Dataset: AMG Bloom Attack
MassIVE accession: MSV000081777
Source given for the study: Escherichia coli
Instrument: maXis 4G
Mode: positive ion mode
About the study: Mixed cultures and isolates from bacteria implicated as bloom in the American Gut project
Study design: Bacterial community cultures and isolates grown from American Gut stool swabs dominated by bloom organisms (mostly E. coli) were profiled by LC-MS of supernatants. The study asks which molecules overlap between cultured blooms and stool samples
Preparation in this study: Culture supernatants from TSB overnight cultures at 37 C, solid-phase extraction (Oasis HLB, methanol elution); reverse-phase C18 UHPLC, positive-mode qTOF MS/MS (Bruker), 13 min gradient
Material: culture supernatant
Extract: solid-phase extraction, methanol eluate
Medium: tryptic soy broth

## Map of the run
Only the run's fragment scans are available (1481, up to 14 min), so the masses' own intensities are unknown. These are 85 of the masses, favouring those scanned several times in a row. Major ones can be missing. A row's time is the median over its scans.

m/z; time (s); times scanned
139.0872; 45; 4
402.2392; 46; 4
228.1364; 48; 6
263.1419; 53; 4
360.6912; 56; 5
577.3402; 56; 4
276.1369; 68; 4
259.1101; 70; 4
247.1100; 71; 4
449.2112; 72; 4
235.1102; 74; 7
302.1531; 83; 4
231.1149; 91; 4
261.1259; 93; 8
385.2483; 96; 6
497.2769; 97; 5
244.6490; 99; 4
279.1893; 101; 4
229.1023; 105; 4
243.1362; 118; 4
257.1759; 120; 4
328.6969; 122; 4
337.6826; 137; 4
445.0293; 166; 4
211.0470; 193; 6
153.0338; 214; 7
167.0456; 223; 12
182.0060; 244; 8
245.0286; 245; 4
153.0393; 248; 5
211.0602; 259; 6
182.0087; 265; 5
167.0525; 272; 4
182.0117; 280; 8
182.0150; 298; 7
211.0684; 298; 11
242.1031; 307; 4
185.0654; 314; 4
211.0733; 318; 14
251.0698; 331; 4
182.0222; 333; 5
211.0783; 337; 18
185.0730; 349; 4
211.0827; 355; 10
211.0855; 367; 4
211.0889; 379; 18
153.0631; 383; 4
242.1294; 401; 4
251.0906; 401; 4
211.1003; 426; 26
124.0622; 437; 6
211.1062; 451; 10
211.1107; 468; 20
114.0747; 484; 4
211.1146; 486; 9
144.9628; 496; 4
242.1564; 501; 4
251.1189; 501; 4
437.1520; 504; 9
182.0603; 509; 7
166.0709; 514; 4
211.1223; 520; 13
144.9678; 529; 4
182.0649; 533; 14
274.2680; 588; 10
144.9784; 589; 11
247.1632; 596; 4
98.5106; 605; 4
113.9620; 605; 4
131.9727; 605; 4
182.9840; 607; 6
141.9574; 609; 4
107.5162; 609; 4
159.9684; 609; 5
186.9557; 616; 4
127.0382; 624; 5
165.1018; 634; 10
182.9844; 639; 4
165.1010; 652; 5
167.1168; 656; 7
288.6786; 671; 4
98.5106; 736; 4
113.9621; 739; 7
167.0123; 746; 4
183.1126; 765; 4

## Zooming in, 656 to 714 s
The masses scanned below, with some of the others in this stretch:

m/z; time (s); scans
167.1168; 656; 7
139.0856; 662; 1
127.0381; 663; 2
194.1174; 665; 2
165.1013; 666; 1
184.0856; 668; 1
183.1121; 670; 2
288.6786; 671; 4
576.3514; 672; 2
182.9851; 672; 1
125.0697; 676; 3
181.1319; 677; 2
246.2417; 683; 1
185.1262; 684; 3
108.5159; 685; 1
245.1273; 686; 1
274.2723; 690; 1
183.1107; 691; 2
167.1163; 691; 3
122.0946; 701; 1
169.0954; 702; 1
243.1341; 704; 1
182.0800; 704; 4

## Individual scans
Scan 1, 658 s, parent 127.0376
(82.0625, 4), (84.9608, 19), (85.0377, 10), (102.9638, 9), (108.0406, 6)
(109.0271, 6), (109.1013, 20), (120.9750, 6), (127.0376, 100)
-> Tentative composition C6H7O3+. This scan alone may not settle the call.

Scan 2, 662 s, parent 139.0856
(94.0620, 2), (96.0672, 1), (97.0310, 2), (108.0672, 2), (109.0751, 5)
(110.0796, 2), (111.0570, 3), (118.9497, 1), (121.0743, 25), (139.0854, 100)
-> Ion C7H11N2O+, likely [M+H]+ of C7H10N2O; structure open.
Possible structures for C7H10N2O [M+H]+ (probability): 2-(3-methylpyrazin-2-yl)ethanol, Cc1nccnc1CCO 0.15; 2-(6-methylpyrazin-2-yl)ethanol, Cc1cncc(CCO)n1 0.15; 2-(5-methylpyrazin-2-yl)ethanol, Cc1cnc(CCO)cn1 0.05; 3-(2-methyl-1H-imidazol-5-yl)prop-2-en-1-ol, Cc1ncc(C=CCO)[nH]1 0.03; none of these 0.62
Assigned peaks: 109.0751 C6H9N2+; 121.0743 C7H9N2+; 139.0854 precursor

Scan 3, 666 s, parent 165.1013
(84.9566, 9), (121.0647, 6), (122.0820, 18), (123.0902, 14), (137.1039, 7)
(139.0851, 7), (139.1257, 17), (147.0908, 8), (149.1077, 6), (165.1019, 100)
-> Tentative composition C9H13N2O+. This scan alone may not settle the call.

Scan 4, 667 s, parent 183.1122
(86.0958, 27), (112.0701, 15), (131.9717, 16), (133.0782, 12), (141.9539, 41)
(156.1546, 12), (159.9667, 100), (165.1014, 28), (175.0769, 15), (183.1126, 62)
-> Neutral losses: H2O to 165.1014. Small ions: 86.0958 C5H12N+. No formula scored well. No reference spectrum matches.

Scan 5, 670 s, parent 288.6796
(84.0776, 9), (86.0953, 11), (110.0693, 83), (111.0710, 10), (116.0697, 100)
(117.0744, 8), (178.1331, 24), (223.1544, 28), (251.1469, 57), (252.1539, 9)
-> Small ions: 86.0953 C5H12N+. No formula scored well. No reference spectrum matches.

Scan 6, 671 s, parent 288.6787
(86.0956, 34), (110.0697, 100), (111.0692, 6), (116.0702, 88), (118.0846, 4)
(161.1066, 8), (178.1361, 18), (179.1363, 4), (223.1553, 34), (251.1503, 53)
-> Small ions: 86.0956 C5H12N+. No formula scored well. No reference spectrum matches.

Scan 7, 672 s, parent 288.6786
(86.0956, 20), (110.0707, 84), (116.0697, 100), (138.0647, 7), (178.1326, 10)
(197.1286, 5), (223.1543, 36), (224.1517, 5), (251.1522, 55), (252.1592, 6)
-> Small ions: 86.0956 C5H12N+. No formula scored well. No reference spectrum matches.

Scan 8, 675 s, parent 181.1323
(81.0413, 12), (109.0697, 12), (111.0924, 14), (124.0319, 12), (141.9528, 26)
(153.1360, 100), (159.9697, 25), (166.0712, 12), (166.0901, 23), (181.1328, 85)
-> Tentative composition C10H17N2O+. This scan alone may not settle the call.

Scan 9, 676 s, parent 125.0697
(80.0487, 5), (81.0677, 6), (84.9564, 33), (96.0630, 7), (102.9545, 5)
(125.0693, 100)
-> Tentative composition C6H9N2O+. This scan alone may not settle the call.

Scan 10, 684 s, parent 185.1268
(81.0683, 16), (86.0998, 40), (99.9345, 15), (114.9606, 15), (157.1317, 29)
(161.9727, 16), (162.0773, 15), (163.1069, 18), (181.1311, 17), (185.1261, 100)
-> Tentative composition C9H17N2O2+. This scan alone may not settle the call. Much of the strong signal is not assigned to this ion.

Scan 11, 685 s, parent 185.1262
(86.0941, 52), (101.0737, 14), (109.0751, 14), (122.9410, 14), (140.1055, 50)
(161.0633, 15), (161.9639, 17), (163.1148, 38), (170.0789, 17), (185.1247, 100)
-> Neutral losses: CH3NO to 140.1055. No formula scored well. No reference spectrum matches.

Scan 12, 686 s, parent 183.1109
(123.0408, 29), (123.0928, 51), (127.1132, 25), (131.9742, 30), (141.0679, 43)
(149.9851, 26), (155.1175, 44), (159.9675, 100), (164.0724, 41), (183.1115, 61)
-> Tentative composition C9H15N2O2+. This scan alone may not settle the call.

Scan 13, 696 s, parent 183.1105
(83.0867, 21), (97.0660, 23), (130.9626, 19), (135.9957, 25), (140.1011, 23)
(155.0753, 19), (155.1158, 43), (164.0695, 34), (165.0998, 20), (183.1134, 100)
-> Neutral losses: H2O to 165.0998, CO to 155.1158. Small ions: 83.0867 C6H11+. No formula scored well. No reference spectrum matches.

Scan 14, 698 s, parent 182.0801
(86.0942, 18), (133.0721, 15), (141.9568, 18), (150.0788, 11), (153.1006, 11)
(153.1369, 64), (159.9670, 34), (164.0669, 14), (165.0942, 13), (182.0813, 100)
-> Tentative composition C9H12NO3+. This scan alone may not settle the call.

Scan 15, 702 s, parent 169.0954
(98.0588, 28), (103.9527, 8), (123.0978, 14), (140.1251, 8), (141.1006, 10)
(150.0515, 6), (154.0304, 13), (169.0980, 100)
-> The ion is C8H13N2O2+. This scan alone may not settle the call.

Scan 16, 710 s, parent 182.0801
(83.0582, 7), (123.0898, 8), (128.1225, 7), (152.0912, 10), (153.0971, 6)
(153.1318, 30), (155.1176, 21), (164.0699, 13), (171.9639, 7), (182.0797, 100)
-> The ion is C9H12NO3+. This scan alone may not settle the call.

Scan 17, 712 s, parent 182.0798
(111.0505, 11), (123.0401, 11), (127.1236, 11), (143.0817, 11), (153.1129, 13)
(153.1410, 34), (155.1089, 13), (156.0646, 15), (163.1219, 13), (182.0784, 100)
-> No formula scored well. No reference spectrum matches.

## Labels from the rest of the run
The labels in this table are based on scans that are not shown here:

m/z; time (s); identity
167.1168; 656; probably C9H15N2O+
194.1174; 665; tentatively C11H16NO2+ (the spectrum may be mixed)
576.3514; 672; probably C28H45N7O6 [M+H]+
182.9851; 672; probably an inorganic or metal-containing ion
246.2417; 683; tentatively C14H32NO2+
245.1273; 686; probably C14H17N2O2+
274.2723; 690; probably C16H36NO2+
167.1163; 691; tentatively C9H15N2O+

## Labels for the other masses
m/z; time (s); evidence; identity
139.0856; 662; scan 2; probably C7H10N2O [M+H]+
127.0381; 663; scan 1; tentatively C6H7O3+
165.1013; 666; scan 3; tentatively C9H13N2O+
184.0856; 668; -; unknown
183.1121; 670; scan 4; unknown
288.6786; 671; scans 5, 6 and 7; unknown
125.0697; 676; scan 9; tentatively C6H9N2O+
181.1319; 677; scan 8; tentatively C10H17N2O+
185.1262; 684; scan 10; tentatively C9H17N2O2+ (the spectrum may be mixed)
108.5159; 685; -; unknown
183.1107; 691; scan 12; tentatively C9H15N2O2+
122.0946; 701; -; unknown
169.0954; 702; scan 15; probably C8H13N2O2+
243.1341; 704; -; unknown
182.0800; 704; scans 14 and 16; tentatively C9H12NO3+